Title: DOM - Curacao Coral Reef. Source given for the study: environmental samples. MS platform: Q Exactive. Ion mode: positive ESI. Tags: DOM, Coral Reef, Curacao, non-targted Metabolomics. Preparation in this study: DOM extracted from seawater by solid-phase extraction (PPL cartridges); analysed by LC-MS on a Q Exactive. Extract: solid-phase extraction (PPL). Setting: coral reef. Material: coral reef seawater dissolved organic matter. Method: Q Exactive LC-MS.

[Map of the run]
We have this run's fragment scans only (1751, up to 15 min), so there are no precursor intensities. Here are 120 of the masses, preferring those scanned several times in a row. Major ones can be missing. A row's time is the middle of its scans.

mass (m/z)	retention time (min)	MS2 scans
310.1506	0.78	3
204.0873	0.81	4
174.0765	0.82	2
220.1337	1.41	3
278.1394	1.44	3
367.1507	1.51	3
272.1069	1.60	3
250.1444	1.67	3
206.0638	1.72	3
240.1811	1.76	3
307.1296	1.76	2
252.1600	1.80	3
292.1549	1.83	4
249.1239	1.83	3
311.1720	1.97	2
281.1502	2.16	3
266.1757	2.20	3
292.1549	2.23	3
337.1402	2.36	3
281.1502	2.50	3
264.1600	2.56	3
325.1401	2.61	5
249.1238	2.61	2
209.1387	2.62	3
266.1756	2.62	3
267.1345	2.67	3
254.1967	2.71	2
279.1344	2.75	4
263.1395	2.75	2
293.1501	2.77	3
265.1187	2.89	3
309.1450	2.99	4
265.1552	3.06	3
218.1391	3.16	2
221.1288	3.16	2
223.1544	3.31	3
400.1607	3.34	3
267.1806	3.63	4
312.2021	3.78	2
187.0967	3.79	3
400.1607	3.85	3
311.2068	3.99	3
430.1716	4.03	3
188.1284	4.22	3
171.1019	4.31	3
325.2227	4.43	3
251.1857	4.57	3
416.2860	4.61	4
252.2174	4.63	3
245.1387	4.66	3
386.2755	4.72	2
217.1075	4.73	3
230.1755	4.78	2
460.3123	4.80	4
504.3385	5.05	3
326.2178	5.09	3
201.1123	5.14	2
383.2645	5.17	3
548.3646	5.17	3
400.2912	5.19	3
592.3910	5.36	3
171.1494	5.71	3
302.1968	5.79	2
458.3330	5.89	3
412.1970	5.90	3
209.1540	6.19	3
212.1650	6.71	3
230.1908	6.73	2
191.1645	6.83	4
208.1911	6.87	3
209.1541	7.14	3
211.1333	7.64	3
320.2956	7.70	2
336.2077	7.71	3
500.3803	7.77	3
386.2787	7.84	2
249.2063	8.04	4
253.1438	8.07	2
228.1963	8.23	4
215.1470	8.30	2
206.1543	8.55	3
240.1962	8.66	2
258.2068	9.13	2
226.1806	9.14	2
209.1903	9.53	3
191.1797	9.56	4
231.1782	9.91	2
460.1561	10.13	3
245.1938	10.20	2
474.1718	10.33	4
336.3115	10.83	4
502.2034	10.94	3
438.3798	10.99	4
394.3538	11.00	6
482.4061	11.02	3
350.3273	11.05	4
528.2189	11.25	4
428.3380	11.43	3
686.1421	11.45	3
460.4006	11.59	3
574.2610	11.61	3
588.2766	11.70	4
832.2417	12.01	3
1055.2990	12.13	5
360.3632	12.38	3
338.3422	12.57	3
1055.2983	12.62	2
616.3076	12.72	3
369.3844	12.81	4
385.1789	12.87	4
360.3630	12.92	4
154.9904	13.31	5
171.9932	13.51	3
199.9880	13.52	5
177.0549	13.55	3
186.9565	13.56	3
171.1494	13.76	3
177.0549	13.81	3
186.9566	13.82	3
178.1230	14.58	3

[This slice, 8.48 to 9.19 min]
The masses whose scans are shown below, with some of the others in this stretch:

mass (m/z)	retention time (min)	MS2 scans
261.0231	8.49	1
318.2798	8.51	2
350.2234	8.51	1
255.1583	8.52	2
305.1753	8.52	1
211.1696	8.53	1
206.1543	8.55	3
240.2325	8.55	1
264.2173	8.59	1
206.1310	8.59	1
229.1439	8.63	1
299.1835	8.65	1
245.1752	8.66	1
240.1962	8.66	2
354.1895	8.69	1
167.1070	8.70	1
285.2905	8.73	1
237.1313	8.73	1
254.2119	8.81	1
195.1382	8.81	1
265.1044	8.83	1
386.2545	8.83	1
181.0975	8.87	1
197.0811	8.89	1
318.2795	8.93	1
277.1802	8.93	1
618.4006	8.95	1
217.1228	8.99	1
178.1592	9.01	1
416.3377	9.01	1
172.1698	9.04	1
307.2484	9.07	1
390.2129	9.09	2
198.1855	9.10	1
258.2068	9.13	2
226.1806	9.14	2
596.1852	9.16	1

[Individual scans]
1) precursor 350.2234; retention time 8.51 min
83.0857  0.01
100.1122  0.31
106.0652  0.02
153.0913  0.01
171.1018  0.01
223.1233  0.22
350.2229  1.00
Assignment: Tentative composition C22H28N3O+.
Peak formulas, by exact mass: 100.1122: C6H14N+; 106.0652: C7H8N+; 223.1233: C15H15N2+; 350.2229: C22H28N3O+ precursor

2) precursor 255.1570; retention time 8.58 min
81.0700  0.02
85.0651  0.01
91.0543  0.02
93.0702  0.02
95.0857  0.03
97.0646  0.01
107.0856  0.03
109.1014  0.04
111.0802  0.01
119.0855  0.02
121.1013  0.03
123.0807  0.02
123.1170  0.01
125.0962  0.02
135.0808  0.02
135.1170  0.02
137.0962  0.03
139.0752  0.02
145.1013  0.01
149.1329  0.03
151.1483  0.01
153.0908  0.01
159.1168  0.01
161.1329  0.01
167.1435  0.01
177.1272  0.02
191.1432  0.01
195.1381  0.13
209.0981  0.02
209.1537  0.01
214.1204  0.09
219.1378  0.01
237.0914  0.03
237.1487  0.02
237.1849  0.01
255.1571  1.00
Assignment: C12H24NaO4+; most likely C12H24O4 as [M+Na]+. No structure assigned.
Peak formulas, by exact mass: 81.0700: C6H9+; 85.0651: C5H9O+; 91.0543: C7H7+; 93.0702: C7H9+; 95.0857: C7H11+; 97.0646: C6H9O+; 107.0856: C8H11+; 109.1014: C8H13+; 111.0802: C7H11O+; 119.0855: C9H11+; 121.1013: C9H13+; 123.0807: C8H11O+; 123.1170: C9H15+; 125.0962: C8H13O+; 135.0808: C9H11O+; 135.1170: C10H15+; 137.0962: C9H13O+; 139.0752: C8H11O2+; 145.1013: C11H13+; 149.1329: C11H17+; 151.1483: C11H19+; 153.0908: C9H13O2+; 159.1168: C12H15+; 161.1329: C12H17+; 167.1435: C11H19O+; 177.1272: C12H17O+; 195.1381: C12H19O2+; 255.1571: C12H24NaO4+ precursor

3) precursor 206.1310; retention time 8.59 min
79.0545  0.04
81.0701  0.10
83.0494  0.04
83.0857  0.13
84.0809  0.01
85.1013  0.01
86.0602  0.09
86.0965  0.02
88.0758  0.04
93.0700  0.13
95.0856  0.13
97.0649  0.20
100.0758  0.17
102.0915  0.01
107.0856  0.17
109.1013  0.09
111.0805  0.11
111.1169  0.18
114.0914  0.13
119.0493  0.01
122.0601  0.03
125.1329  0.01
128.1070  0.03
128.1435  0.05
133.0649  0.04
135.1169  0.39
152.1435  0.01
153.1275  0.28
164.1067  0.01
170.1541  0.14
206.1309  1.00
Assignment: Tentative composition C10H21ClNO+.
Peak formulas, by exact mass: 79.0545: C6H7+; 81.0701: C6H9+; 83.0494: C5H7O+; 83.0857: C6H11+; 86.0602: C4H8NO+; 86.0965: C5H12N+; 88.0758: C4H10NO+; 93.0700: C7H9+; 95.0856: C7H11+; 97.0649: C6H9O+; 100.0758: C5H10NO+; 107.0856: C8H11+; 109.1013: C8H13+; 111.0805: C7H11O+; 111.1169: C8H15+; 114.0914: C6H12NO+; 128.1070: C7H14NO+; 128.1435: C8H18N+; 170.1541: C10H20NO+; 206.1309: C10H21ClNO+ precursor

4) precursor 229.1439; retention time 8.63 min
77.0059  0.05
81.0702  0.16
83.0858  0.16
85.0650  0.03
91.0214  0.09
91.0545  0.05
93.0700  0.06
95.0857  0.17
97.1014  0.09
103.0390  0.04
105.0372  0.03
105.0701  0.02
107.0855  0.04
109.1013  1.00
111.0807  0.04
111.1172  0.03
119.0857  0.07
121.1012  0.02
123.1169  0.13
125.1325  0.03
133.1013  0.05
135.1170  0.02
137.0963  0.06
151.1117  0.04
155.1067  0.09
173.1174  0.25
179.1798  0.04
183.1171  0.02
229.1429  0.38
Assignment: C12H21O4+; most likely C12H20O4 as [M+H]+. No structure assigned.
Peak formulas, by exact mass: 81.0702: C6H9+; 83.0858: C6H11+; 91.0545: C7H7+; 93.0700: C7H9+; 95.0857: C7H11+; 97.1014: C7H13+; 109.1013: C8H13+; 119.0857: C9H11+; 123.1169: C9H15+; 133.1013: C10H13+; 137.0963: C9H13O+; 155.1067: C9H15O2+; 173.1174: C9H17O3+; 229.1429: C12H21O4+ precursor

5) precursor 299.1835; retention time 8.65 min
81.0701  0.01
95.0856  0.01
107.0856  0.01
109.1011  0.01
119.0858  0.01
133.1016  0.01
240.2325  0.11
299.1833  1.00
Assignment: The ion is C14H28NaO5+. This ion alone may not settle the call.

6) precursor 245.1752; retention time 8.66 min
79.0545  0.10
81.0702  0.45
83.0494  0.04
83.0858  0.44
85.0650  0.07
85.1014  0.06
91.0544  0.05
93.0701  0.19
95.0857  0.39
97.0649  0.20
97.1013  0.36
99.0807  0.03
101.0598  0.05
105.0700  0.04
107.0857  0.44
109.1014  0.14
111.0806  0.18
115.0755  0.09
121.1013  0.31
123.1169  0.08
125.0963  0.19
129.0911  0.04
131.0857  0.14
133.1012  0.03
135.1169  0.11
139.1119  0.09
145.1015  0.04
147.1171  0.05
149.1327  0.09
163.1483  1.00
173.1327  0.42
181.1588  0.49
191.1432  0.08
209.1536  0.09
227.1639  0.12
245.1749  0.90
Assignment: C13H24O4, [M+H]+: Brassylic acid or an isomer (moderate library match). O=C(O)CCCCCCCCCCCC(=O)O Shorthand FA 13:1;O2. Chain isomers are possible.
Peak formulas, by exact mass: 79.0545: C6H7+; 81.0702: C6H9+; 83.0494: C5H7O+; 83.0858: C6H11+; 85.0650: C5H9O+; 85.1014: C6H13+; 91.0544: C7H7+; 93.0701: C7H9+; 95.0857: C7H11+; 97.0649: C6H9O+; 97.1013: C7H13+; 101.0598: C5H9O2+; 105.0700: C8H9+; 107.0857: C8H11+; 109.1014: C8H13+; 111.0806: C7H11O+; 115.0755: C6H11O2+; 121.1013: C9H13+; 123.1169: C9H15+; 125.0963: C8H13O+; 129.0911: C7H13O2+; 131.0857: C10H11+; 135.1169: C10H15+; 139.1119: C9H15O+; 147.1171: C11H15+; 149.1327: C11H17+; 163.1483: C12H19+; 173.1327: C13H17+; 181.1588: C12H21O+; 191.1432: C13H19O+; 209.1536: C13H21O2+; 227.1639: C13H23O3+; 245.1749: C13H25O4+ precursor

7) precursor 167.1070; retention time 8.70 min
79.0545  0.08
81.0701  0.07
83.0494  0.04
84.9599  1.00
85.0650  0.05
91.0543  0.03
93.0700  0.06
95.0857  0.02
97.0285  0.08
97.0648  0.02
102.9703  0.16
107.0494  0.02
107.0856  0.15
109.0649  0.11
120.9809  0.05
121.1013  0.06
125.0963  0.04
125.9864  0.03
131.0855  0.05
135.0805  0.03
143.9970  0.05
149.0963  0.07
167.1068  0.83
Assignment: C10H15O2+; most likely C10H14O2 as [M+H]+. No structure assigned. Some main peaks are unassigned, so the spectrum may be mixed.

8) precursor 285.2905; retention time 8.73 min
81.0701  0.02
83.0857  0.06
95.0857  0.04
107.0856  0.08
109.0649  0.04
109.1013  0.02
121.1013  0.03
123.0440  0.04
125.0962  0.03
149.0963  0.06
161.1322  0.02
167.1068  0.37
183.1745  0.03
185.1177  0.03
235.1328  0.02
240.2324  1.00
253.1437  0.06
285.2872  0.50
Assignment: Likely N-[3-(Dimethylamino)propyl]dodecanamide, CCCCCCCCCCCC(=O)NCCCN(C)C or a close isomer (C17H36N2O, [M+H]+).
Peak formulas, by exact mass: 83.0857: C6H11+; 107.0856: C8H11+; 240.2324: C15H30NO+; 285.2872: C17H37N2O+ precursor

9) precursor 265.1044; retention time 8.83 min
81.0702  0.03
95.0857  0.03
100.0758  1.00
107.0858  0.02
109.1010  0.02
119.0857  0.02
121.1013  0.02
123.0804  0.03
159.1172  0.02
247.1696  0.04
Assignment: Low-mass fragments fit 100.0758 C5H10NO+. Ranked ion formulas (unconfirmed): C10H21N2O2S2+ 0.48. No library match.

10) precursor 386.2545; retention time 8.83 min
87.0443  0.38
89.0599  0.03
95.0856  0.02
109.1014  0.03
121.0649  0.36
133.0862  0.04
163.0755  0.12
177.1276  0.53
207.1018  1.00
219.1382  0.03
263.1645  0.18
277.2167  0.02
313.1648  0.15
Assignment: [M+NH4]+ of C20H32O6, probably Cc1cc(CCC(=O)OCCOCCOCCO)cc(C(C)(C)C)c1O.
Peak formulas, by exact mass: 87.0443: C4H7O2+; 121.0649: C8H9O+; 133.0862: C6H13O3+ (*CCOCCOCCO); 163.0755: C10H11O2+; 177.1276: C12H17O+ (*Cc1cc(C)c(O)c(C(C)(C)C)c1); 207.1018: C12H15O3+; 313.1648: C16H25O6+ (*c1cc(CCC(=O)OCCOCCOCCO)cc(C)c1O)
Ranked candidates for C20H32O6 [M+NH4]+: Cc1cc(CCC(=O)OCCOCCOCCO)cc(C(C)(C)C)c1O, p=0.80; not listed, p=0.20

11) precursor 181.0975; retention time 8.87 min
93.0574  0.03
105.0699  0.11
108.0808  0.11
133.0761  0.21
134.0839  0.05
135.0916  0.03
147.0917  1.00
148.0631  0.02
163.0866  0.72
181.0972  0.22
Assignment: The ion is C9H13N2O2+.
Peak formulas, by exact mass: 105.0699: C8H9+; 108.0808: C7H10N+; 133.0761: C8H9N2+; 163.0866: C9H11N2O+; 181.0972: C9H13N2O2+ precursor

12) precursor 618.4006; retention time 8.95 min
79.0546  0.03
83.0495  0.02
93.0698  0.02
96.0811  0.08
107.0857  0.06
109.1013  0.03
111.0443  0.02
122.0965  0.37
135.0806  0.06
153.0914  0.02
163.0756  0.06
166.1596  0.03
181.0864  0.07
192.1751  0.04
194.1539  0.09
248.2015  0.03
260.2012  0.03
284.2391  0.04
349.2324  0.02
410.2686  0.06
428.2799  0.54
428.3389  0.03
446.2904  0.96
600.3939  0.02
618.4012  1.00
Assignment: Tentative composition C35H56NO8+.
Peak formulas, by exact mass: 96.0811: C6H10N+; 107.0857: C8H11+; 122.0965: C8H12N+; 135.0806: C9H11O+; 163.0756: C10H11O2+; 181.0864: C10H13O3+; 192.1751: C13H22N+; 194.1539: C12H20NO+; 410.2686: C26H36NO3+; 428.2799: C26H38NO4+; 446.2904: C26H40NO5+; 618.4012: C35H56NO8+ precursor

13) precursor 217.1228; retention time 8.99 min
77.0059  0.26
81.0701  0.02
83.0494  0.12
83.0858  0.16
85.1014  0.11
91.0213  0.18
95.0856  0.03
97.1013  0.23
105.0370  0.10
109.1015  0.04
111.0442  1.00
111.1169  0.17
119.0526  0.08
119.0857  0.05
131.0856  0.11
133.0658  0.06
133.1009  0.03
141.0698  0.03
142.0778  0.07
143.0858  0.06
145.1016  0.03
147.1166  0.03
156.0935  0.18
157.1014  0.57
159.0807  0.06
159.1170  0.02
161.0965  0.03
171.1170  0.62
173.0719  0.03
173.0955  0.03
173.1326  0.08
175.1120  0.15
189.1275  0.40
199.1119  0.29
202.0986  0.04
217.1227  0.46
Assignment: The ion is C14H17O2+.
Peak formulas, by exact mass: 83.0494: C5H7O+; 83.0858: C6H11+; 85.1014: C6H13+; 97.1013: C7H13+; 111.0442: C6H7O2+; 119.0857: C9H11+; 131.0856: C10H11+; 133.0658: C9H9O+; 143.0858: C11H11+; 156.0935: C12H12+•; 157.1014: C12H13+; 159.0807: C11H11O+; 171.1170: C13H15+; 173.1326: C13H17+; 175.1120: C12H15O+; 189.1275: C13H17O+; 199.1119: C14H15O+; 217.1227: C14H17O2+ precursor

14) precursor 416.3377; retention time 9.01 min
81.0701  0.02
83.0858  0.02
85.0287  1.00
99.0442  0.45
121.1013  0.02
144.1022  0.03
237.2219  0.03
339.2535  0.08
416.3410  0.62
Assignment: CAR 16:0;O, C23H45NO5, [M+H]+; acylcarnitine by its class-specific fragments.
Peak formulas, by exact mass: 85.0287: C4H5O2+; 99.0442: C5H7O2+; 339.2535: C20H35O4+; 416.3410: C23H46NO5+ precursor

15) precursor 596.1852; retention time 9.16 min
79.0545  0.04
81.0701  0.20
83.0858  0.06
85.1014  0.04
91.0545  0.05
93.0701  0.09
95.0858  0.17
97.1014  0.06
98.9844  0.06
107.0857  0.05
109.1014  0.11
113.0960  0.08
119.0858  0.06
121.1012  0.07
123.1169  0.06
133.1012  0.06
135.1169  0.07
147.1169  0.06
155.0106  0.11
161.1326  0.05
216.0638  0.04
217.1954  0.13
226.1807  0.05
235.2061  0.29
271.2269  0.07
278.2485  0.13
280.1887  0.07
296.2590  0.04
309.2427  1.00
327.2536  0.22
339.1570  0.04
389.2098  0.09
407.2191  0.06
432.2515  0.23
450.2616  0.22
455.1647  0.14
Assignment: Losses from the precursor: C2H8NO4P to 455.1647. Low-mass fragments fit 147.1169 C11H15+, 135.1169 C10H15+, 133.1012 C10H13+, 123.1169 C9H15+, 121.1012 C9H13+, 119.0858 C9H11+, 113.0960 C7H13O+, 109.1014 C8H13+, 107.0857 C8H11+, 97.1014 C7H13+, 95.0858 C7H11+, 93.0701 C7H9+, 91.0545 C7H7+, 83.0858 C6H11+, 81.0701 C6H9+. No confident formula. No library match.

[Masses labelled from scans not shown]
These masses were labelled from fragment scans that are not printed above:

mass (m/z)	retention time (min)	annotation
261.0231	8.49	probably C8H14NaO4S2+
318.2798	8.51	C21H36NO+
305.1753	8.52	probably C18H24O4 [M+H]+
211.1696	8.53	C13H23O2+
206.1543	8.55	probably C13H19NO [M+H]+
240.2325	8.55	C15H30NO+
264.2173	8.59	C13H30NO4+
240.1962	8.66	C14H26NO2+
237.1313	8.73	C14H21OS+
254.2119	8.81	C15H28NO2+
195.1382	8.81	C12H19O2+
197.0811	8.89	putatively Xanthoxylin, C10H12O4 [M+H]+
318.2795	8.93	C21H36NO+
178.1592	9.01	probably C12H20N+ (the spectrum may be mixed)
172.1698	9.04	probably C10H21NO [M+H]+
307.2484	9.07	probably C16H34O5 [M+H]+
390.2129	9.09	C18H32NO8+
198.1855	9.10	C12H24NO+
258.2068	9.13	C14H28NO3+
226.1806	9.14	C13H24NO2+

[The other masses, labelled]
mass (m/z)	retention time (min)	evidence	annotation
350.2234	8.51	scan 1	tentatively C22H28N3O+
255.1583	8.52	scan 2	probably C12H24O4 [M+Na]+
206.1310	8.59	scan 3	tentatively C10H21ClNO+
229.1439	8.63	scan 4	probably C12H20O4 [M+H]+
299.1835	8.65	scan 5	probably C14H28NaO5+
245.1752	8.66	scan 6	tentatively Brassylic acid or an isomer, C13H24O4 [M+H]+, usually a lab contaminant
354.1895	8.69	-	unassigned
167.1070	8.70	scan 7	probably C10H14O2 [M+H]+ (the spectrum may be mixed)
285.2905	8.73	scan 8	likely N-[3-(Dimethylamino)propyl]dodecanamide or an isomer, C17H36N2O [M+H]+, usually a lab contaminant
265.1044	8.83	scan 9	unassigned
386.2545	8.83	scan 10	likely Cc1cc(CCC(=O)OCCOCCOCCO)cc(C(C)(C)C)c1O, C20H32O6 [M+NH4]+, usually a lab contaminant
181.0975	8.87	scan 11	C9H13N2O2+
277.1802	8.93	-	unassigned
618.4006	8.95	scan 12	tentatively C35H56NO8+
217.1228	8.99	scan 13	C14H17O2+
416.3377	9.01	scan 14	CAR 16:0;O, C23H45NO5 [M+H]+
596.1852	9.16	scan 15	unassigned